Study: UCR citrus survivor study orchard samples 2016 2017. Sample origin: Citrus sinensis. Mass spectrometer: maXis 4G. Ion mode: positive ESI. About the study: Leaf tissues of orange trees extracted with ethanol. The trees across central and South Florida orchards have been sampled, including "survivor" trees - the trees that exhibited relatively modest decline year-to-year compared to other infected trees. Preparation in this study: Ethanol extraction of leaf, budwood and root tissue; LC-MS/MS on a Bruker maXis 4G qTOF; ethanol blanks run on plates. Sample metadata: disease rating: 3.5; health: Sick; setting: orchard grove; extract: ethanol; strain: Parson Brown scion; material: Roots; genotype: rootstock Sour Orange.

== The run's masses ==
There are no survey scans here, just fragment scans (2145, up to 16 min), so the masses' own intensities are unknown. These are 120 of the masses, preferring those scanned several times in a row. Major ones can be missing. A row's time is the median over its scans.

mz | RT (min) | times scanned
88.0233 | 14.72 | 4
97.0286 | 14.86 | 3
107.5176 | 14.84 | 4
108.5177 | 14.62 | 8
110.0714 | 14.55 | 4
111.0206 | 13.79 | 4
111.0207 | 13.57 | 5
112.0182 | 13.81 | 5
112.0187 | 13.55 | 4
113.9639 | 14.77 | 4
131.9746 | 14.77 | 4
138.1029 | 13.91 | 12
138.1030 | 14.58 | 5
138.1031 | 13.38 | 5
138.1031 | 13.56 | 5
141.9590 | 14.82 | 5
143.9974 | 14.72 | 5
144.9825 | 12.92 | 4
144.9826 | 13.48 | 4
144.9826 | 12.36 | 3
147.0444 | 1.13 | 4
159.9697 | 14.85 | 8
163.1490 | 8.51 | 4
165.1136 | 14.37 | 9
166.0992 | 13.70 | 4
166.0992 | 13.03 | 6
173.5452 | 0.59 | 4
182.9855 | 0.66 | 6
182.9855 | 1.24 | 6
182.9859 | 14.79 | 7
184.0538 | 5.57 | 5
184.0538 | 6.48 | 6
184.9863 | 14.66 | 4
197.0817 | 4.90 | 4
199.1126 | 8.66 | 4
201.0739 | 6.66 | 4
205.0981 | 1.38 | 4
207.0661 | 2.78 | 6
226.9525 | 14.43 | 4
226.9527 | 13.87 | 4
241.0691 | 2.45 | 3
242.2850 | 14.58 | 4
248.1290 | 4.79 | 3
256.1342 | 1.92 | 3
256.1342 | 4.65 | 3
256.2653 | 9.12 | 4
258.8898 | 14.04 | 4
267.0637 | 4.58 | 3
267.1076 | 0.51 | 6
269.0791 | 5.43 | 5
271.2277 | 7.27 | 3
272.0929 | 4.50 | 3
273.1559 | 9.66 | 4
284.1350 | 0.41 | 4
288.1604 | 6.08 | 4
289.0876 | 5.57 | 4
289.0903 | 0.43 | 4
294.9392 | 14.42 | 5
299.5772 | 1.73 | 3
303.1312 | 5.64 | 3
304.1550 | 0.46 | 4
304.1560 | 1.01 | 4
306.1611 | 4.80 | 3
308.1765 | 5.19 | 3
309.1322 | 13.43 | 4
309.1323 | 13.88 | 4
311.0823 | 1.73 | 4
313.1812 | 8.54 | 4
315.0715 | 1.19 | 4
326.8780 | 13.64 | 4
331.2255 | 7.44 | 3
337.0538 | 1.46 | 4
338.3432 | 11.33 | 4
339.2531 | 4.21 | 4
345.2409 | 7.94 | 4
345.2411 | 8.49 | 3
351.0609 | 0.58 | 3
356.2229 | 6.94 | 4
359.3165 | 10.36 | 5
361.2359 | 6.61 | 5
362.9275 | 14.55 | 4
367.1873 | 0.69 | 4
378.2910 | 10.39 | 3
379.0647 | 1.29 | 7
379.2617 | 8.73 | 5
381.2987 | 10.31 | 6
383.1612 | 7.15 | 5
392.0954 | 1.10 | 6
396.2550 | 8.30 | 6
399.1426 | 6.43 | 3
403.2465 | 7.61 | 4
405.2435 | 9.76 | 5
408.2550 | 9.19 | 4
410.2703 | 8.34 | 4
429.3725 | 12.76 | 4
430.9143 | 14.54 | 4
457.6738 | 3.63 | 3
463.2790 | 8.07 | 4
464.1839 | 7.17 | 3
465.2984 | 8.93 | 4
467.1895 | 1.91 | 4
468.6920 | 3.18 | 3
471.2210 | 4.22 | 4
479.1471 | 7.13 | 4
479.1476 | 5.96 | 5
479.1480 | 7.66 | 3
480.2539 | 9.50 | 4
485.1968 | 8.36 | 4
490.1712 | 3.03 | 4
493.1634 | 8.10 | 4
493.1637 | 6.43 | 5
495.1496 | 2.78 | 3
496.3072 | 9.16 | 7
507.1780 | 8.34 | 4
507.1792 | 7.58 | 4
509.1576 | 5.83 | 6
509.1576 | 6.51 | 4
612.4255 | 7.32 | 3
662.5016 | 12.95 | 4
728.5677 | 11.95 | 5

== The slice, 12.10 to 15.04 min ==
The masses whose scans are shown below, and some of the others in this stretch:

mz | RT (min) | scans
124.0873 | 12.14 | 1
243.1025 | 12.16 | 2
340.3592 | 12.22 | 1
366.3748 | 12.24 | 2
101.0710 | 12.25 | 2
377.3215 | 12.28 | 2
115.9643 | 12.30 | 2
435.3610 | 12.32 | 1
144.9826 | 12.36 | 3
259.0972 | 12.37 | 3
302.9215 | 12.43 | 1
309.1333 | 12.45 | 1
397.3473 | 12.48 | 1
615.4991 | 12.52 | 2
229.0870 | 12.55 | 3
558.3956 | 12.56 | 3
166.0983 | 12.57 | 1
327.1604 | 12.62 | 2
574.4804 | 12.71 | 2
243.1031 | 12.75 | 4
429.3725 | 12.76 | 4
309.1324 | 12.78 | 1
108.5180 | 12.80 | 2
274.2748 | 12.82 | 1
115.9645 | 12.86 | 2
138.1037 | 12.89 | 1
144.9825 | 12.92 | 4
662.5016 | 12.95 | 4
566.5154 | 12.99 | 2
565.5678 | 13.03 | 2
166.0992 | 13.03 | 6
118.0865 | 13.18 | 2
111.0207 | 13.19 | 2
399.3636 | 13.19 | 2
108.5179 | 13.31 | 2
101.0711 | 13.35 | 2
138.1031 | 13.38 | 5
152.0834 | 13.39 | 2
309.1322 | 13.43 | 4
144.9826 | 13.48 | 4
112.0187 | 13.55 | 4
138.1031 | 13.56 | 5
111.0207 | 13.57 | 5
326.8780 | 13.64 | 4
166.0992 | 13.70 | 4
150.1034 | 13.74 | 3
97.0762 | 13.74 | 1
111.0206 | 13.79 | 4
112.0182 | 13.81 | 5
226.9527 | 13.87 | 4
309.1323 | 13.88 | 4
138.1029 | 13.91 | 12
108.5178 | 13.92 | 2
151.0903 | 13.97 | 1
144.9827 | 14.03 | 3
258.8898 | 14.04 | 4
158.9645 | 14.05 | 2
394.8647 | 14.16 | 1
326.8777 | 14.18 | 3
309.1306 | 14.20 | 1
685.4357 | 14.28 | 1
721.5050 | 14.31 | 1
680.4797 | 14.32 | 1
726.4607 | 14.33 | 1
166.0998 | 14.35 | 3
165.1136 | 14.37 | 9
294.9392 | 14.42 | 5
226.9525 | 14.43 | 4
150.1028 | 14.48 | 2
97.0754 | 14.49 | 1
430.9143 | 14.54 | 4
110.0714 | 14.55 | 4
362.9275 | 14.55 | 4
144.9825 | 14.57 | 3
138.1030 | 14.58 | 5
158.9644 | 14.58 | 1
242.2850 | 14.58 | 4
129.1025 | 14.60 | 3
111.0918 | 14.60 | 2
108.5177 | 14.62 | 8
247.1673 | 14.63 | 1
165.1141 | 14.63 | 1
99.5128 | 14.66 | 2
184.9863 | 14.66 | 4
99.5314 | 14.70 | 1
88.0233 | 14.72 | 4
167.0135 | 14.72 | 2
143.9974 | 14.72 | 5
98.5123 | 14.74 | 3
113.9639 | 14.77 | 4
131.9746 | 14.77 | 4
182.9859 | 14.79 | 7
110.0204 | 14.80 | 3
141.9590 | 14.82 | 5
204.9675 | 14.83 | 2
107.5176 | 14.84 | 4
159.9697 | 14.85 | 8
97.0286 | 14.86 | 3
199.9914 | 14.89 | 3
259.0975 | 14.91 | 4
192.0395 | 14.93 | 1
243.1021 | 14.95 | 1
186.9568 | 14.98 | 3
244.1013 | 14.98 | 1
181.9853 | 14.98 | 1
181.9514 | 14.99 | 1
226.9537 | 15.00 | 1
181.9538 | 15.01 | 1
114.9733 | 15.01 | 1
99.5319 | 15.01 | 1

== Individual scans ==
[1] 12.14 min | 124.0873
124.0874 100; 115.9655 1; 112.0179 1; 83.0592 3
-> Ion formula probably C6H10N3+.
Peak formulas, by exact mass: m/z 83.0592 C4H7N2+ (loss of C2H3N) | m/z 124.0874 C6H10N3+ (precursor)

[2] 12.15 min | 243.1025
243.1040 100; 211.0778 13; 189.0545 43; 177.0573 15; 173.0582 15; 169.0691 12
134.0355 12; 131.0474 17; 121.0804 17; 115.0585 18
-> Ion formula probably C15H15O3+.

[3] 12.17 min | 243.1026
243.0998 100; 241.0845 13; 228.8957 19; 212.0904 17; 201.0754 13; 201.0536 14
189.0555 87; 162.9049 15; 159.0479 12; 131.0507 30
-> Ion C15H15O3+, likely [M+H]+ of C15H14O3; structure open. Class: Coumarins and derivatives.
Peak formulas, by exact mass: m/z 131.0507 C9H7O+ | m/z 189.0555 C11H9O3+ (loss of C4H6) | m/z 201.0536 C12H9O3+ (loss of C3H6) | m/z 243.0998 C15H15O3+ (precursor)

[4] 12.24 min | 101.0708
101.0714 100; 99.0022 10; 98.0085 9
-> Ion formula probably C4H9N2O+. This scan alone may not settle the call.

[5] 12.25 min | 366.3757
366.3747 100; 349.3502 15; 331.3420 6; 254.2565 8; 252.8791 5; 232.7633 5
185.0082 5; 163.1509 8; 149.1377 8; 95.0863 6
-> The ion is C24H48NO+. This scan alone may not settle the call.

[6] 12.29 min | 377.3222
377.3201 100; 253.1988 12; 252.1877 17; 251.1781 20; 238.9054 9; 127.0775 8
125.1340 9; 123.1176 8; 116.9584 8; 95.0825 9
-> Ion formula probably C28H41+. This scan alone may not settle the call.

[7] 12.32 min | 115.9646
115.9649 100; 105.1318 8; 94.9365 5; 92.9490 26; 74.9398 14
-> Likely inorganic or metal-containing ion. This scan alone may not settle the call.

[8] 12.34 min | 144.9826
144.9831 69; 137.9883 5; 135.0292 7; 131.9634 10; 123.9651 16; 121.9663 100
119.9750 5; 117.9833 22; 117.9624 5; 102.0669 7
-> Likely inorganic or metal-containing ion.

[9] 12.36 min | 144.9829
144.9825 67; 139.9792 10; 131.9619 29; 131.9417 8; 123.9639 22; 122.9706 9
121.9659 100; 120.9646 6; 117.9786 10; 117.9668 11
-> Likely inorganic or metal-containing ion.

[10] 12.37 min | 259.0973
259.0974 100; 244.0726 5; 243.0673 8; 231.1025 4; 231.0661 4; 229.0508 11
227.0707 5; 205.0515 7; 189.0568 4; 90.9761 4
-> The ion is C15H15O4+.
Peak formulas, by exact mass: m/z 189.0568 C11H9O3+ (loss of C4H6O) | m/z 205.0515 C11H9O4+ (loss of C4H6) | m/z 227.0707 C14H11O3+ (loss of CH4O) | m/z 229.0508 C13H9O4+ (loss of C2H6) | m/z 231.0661 C13H11O4+ (loss of C2H4) | m/z 231.1025 C14H15O3+ (loss of CO) | m/z 243.0673 C14H11O4+ (loss of CH4) | m/z 259.0974 C15H15O4+ (precursor)

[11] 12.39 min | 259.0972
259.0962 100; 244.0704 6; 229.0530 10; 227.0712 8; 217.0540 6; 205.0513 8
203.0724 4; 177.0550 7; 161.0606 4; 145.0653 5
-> The ion is C15H15O4+.

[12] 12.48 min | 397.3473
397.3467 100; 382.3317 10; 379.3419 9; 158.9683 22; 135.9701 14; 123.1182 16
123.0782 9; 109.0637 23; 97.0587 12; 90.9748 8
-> Ion formula probably C28H45O+.

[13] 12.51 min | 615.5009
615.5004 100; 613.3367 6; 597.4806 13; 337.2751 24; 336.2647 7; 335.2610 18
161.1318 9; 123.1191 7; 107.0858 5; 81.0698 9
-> Ion C39H67O5+, likely [M+H]+ of C39H66O5; structure open. Class: Glycerolipids. This scan alone may not settle the call.
Peak formulas, by exact mass: m/z 81.0698 C6H9+ | m/z 107.0858 C8H11+ | m/z 161.1318 C12H17+ | m/z 335.2610 C21H35O3+ | m/z 337.2751 C21H37O3+ | m/z 615.5004 C39H67O5+ (precursor)

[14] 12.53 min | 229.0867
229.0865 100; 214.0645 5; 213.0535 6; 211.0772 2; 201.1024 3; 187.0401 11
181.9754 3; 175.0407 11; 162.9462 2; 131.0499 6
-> The ion is C14H13O3+.
Candidates, with the chance of each: Seselin, CC1(C)C=Cc2c(ccc3ccc(=O)oc23)O1 as [M+H]+, p=0.18 | Marmesin, CC(C)(O)C1Cc2cc3ccc(=O)oc3cc2O1 as [M+H-H2O]+, p=0.05 | angenomalin, C=C(C)C1Cc2c(ccc3ccc(=O)oc23)O1 as [M+H]+, p=0.04 | not listed, p=0.73
Peak formulas, by exact mass: m/z 131.0499 C9H7O+ (loss of C5H6O2) | m/z 175.0407 C10H7O3+ (loss of C4H6) | m/z 187.0401 C11H7O3+ (loss of C3H6) | m/z 211.0772 C14H11O2+ (loss of H2O) | m/z 213.0535 C13H9O3+ (loss of CH4) | m/z 229.0865 C14H13O3+ (precursor)

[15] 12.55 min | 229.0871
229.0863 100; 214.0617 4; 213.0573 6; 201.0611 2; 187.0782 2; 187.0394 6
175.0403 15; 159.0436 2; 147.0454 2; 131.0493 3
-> The ion is C14H13O3+. Class: Coumarins and derivatives.
Peak formulas, by exact mass: m/z 131.0493 C9H7O+ (loss of C5H6O2) | m/z 147.0454 C9H7O2+ (loss of C5H6O) | m/z 159.0436 C10H7O2+ (loss of C4H6O) | m/z 175.0403 C10H7O3+ (loss of C4H6) | m/z 187.0394 C11H7O3+ (loss of C3H6) | m/z 229.0863 C14H13O3+ (precursor)

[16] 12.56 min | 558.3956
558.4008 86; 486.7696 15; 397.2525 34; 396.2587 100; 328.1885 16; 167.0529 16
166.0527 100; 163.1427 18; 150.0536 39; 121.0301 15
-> Unassigned.

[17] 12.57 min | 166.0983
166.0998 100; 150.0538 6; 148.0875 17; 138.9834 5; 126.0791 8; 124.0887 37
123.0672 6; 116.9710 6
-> Ranked ion formulas (unconfirmed): C8H12N3O+, score 0.53. If right, neutral C8H11N3O, [M+H]+. Mass differences fit H2O to 148.0875, C2H2O to 124.0887.

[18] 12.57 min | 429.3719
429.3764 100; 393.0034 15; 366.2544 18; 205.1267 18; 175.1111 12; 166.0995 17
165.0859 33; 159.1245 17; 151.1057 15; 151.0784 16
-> Ion formula probably C29H49O2+.

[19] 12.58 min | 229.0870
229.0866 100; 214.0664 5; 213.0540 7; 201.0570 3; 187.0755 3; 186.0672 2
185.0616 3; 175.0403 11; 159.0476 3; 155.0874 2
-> Ion formula probably C14H13O3+.

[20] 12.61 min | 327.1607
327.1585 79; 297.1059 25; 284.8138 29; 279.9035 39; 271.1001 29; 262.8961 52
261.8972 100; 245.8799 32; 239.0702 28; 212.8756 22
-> Ion formula probably C20H23O4+. This scan alone may not settle the call. Some main peaks are unassigned, so the spectrum may be mixed.

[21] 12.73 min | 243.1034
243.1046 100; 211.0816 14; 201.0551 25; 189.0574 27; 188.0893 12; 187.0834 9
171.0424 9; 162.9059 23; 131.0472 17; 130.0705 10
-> Ion formula probably C15H15O3+. This scan alone may not settle the call.

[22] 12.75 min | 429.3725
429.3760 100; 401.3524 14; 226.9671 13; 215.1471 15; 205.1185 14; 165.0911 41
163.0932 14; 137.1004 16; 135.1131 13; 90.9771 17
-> Ion formula probably C29H49O2+. Some main peaks are unassigned, so the spectrum may be mixed.

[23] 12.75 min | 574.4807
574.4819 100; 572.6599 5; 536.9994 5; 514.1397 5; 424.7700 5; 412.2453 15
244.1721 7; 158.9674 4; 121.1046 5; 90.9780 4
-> Ion formula probably C34H65NNaO4+. This ion alone may not settle the call.

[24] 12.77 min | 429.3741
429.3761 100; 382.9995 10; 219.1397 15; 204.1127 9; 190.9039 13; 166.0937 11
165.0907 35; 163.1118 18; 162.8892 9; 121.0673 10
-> Ion formula probably C29H49O2+.

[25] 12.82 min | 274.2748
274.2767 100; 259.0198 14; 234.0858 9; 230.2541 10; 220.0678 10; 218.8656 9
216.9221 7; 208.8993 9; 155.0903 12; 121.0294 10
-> Ion formula probably C16H36NO2+. This scan alone may not settle the call.

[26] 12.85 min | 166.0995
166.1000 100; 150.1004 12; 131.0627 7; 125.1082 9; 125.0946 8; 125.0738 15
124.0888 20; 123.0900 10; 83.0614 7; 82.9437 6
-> Mass differences fit H2O + NH3 to 131.0627, C2H2O to 124.0888. Fragments with one fitting formula: 83.0614 C4H7N2+.

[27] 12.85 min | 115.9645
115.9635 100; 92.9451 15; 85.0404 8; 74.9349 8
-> Likely inorganic or metal-containing ion. This scan alone may not settle the call.

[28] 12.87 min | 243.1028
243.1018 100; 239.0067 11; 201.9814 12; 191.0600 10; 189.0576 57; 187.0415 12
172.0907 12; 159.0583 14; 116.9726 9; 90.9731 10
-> Ion formula probably C15H15O3+. This scan alone may not settle the call.

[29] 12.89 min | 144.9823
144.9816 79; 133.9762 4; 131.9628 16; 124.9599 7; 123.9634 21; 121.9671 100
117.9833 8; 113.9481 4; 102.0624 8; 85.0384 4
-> Likely inorganic or metal-containing ion.

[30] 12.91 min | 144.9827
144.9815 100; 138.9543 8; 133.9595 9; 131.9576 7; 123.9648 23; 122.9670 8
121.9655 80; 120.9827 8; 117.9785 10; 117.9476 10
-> Likely inorganic or metal-containing ion.

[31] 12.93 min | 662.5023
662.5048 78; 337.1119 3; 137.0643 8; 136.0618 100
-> Ion formula probably C40H64N5O3+. This scan alone may not settle the call.
Candidates for C40H63N5O3 [M+H]+, with the chance of each: adenosylhopane, CC(CCC1OC(n2cnc3c(N)ncnc32)C(O)C1O)C1CCC2(C)C1CCC1(C)C2CCC2C3(C)CCCC(C)(C)C3CCC21C, p=0.24 | CC(CCC1OC(n2cnc3c(N)ncnc32)C(O)C1O)C1CC2CCC3(C)C(CCC4C5(C)CCCC(C)(C)C5CCC43C)C2(C)C1, p=0.09 | not listed, p=0.67
Peak formulas, by exact mass: m/z 136.0618 C5H6N5+ | m/z 662.5048 C40H64N5O3+ (precursor)

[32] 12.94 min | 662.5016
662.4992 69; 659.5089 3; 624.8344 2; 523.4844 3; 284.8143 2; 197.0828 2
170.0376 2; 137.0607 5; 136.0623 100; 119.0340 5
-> Ion formula probably C40H64N5O3+.
Peak formulas, by exact mass: m/z 136.0623 C5H6N5+ | m/z 137.0607 C8H9O2+ | m/z 662.4992 C40H64N5O3+ (precursor)

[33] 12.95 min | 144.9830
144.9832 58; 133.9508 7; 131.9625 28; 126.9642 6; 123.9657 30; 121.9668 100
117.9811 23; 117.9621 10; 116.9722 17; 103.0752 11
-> Likely inorganic or metal-containing ion.

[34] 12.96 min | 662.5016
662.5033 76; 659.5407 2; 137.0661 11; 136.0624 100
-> Ion formula probably C40H64N5O3+.
Peak formulas, by exact mass: m/z 136.0624 C5H6N5+ | m/z 662.5033 C40H64N5O3+ (precursor)

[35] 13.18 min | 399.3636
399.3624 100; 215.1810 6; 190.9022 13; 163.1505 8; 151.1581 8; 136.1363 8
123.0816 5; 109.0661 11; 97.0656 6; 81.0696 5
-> Fragments with one fitting formula: 109.0661 C7H9O+.

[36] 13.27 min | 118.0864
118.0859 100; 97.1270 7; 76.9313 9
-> Ion formula probably C5H12NO2+. This scan alone may not settle the call.

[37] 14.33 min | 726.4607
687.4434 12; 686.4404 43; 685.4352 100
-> Ranked ion formulas (unconfirmed): C35H68NO14+, score 0.08.

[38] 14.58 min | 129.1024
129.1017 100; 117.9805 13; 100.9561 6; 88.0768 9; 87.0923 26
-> The ion is C6H13N2O+.
Peak formulas, by exact mass: m/z 87.0923 C4H11N2+ (loss of C2H2O) | m/z 88.0768 C4H10NO+ (loss of C2H3N) | m/z 129.1017 C6H13N2O+ (precursor)

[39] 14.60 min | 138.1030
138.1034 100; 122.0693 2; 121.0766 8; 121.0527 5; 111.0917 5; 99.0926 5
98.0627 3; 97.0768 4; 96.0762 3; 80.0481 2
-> The ion is C7H12N3+.
Peak formulas, by exact mass: m/z 97.0768 C5H9N2+ (loss of C2H3N) | m/z 99.0926 C5H11N2+ (loss of C2HN) | m/z 111.0917 C6H11N2+ (loss of HCN) | m/z 121.0766 C7H9N2+ (loss of NH3) | m/z 138.1034 C7H12N3+ (precursor)

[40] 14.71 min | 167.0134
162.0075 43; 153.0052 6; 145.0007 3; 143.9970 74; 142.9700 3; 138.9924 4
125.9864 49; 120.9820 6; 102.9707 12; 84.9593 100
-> Likely inorganic or metal-containing ion.

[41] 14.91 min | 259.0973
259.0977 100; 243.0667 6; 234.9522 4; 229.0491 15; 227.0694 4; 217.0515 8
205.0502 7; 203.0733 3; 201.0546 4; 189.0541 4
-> The ion is C15H15O4+.
Peak formulas, by exact mass: m/z 189.0541 C11H9O3+ (loss of C4H6O) | m/z 201.0546 C12H9O3+ (loss of C3H6O) | m/z 205.0502 C11H9O4+ (loss of C4H6) | m/z 217.0515 C12H9O4+ (loss of C3H6) | m/z 227.0694 C14H11O3+ (loss of CH4O) | m/z 229.0491 C13H9O4+ (loss of C2H6) | m/z 243.0667 C14H11O4+ (loss of CH4) | m/z 259.0977 C15H15O4+ (precursor)

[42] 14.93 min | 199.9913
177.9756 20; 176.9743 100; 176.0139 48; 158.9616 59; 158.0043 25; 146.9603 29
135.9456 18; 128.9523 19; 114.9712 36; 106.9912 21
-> Likely inorganic or metal-containing ion.

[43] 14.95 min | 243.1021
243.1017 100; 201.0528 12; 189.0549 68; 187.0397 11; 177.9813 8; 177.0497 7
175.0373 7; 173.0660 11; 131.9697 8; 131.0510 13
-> The ion is C15H15O3+. Class: Coumarins and derivatives.
Candidates for C15H16O4 [M+H-H2O]+, with the chance of each: Auraptenol, C=C(C)C(O)Cc1c(OC)ccc2ccc(=O)oc12, p=0.18 | Isomeranzin, COc1ccc2ccc(=O)oc2c1CC(=O)C(C)C, p=0.03 | not listed, p=0.79
Peak formulas, by exact mass: m/z 187.0397 C11H7O3+ (loss of C4H8) | m/z 189.0549 C11H9O3+ (loss of C4H6) | m/z 243.1017 C15H15O3+ (precursor)

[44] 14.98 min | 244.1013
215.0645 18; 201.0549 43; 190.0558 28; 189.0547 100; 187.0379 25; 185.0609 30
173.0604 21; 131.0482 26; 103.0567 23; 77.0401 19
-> Not annotated.

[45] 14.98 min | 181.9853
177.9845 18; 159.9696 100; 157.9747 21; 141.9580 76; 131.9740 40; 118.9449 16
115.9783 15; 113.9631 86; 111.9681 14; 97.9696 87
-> Likely inorganic or metal-containing ion.

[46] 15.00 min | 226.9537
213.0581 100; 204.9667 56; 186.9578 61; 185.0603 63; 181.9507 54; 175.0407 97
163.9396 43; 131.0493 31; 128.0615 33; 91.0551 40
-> No confident match or formula.

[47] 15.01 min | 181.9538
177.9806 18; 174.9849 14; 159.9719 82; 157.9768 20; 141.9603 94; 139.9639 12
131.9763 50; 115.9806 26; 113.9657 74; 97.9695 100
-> Likely inorganic or metal-containing ion.

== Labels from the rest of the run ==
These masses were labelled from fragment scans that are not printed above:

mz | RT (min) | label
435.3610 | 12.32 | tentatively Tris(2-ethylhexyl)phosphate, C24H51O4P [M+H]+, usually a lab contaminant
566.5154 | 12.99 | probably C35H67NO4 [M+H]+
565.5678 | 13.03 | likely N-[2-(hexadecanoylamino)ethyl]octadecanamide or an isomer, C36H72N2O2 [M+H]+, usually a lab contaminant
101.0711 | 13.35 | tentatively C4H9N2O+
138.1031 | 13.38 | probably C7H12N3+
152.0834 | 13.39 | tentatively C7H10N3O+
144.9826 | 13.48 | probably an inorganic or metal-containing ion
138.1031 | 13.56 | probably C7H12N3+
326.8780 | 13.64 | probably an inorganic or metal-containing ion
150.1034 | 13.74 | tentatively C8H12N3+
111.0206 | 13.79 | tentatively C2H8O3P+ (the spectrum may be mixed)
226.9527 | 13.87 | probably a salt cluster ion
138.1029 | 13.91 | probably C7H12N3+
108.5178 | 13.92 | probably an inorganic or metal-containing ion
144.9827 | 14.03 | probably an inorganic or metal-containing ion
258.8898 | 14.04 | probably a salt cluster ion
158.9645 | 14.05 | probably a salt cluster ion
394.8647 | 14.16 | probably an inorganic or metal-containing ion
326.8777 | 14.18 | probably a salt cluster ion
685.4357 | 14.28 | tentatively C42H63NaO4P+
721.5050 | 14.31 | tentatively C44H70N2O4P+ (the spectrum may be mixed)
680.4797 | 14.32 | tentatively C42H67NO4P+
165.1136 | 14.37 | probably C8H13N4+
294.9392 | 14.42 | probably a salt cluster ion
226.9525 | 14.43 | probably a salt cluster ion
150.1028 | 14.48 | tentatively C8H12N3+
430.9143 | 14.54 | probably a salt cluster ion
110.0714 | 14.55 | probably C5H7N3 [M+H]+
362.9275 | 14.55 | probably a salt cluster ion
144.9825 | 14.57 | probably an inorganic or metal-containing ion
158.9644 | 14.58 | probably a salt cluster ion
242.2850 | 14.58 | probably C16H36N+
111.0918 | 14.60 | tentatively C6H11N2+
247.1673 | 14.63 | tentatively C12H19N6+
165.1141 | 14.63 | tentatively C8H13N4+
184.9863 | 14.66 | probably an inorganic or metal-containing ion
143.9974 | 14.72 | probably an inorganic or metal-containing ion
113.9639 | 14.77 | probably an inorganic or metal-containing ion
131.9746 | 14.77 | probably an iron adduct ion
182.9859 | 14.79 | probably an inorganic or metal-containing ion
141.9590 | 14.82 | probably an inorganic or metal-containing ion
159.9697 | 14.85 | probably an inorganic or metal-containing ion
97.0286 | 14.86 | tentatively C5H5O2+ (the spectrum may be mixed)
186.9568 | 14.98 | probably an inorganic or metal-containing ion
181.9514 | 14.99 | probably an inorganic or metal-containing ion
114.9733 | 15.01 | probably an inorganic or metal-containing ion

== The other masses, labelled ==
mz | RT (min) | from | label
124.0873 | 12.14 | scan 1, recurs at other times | tentatively C6H10N3+ (perhaps background, or a peak's tail)
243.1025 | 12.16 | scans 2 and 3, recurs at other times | probably C15H14O3 [M+H]+ (perhaps background, or a peak's tail)
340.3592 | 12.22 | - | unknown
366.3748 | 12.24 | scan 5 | probably C24H48NO+
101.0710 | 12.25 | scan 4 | tentatively C4H9N2O+
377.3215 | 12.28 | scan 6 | tentatively C28H41+
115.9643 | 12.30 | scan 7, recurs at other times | probably an inorganic or metal-containing ion (perhaps background, or a peak's tail)
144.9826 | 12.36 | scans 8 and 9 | probably an inorganic or metal-containing ion
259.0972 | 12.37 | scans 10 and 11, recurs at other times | C15H15O4+ (perhaps background, or a peak's tail)
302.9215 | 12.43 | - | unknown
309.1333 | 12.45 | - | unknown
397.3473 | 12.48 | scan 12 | tentatively C28H45O+
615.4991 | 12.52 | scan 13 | probably C39H66O5 [M+H]+
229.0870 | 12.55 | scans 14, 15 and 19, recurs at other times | C14H13O3+ (perhaps background, or a peak's tail)
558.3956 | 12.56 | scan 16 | unknown
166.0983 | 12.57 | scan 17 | unknown
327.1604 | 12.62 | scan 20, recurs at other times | tentatively C20H23O4+ (the spectrum may be mixed) (perhaps background, or a peak's tail)
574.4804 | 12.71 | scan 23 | tentatively C34H65NNaO4+
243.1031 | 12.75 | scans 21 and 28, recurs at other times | tentatively C15H15O3+ (perhaps background, or a peak's tail)
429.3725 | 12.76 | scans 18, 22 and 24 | tentatively C29H49O2+
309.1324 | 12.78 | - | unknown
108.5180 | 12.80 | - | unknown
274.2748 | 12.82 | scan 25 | tentatively C16H36NO2+
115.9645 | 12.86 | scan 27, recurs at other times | probably an inorganic or metal-containing ion (perhaps background, or a peak's tail)
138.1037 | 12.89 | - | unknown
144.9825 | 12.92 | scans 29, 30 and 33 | probably an inorganic or metal-containing ion
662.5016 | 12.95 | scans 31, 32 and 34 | tentatively C40H64N5O3+
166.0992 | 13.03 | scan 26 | unknown
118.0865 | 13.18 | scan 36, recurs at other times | tentatively C5H12NO2+ (perhaps background, or a peak's tail)
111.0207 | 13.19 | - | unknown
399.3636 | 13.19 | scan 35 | unknown
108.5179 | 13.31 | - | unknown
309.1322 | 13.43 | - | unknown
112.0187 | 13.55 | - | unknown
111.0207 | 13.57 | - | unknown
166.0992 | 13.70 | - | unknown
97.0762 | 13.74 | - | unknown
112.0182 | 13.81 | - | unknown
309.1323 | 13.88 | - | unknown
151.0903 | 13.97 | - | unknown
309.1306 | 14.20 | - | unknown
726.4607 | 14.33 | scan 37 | unknown
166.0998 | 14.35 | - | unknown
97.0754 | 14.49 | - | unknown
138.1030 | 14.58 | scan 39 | C7H12N3+
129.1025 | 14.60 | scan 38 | C6H13N2O+
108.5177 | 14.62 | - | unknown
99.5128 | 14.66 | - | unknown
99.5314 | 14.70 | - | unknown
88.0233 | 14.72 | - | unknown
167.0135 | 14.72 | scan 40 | probably an inorganic or metal-containing ion
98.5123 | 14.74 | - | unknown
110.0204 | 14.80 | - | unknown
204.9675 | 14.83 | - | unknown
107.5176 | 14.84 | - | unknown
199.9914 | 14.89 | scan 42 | probably an inorganic or metal-containing ion
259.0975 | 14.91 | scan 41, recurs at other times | C15H15O4+ (perhaps background, or a peak's tail)
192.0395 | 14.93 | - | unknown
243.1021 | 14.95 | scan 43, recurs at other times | C15H15O3+ (perhaps background, or a peak's tail)
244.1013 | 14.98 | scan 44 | unknown
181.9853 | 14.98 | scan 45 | probably an inorganic or metal-containing ion
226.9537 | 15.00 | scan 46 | unknown
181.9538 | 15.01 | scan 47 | probably an inorganic or metal-containing ion
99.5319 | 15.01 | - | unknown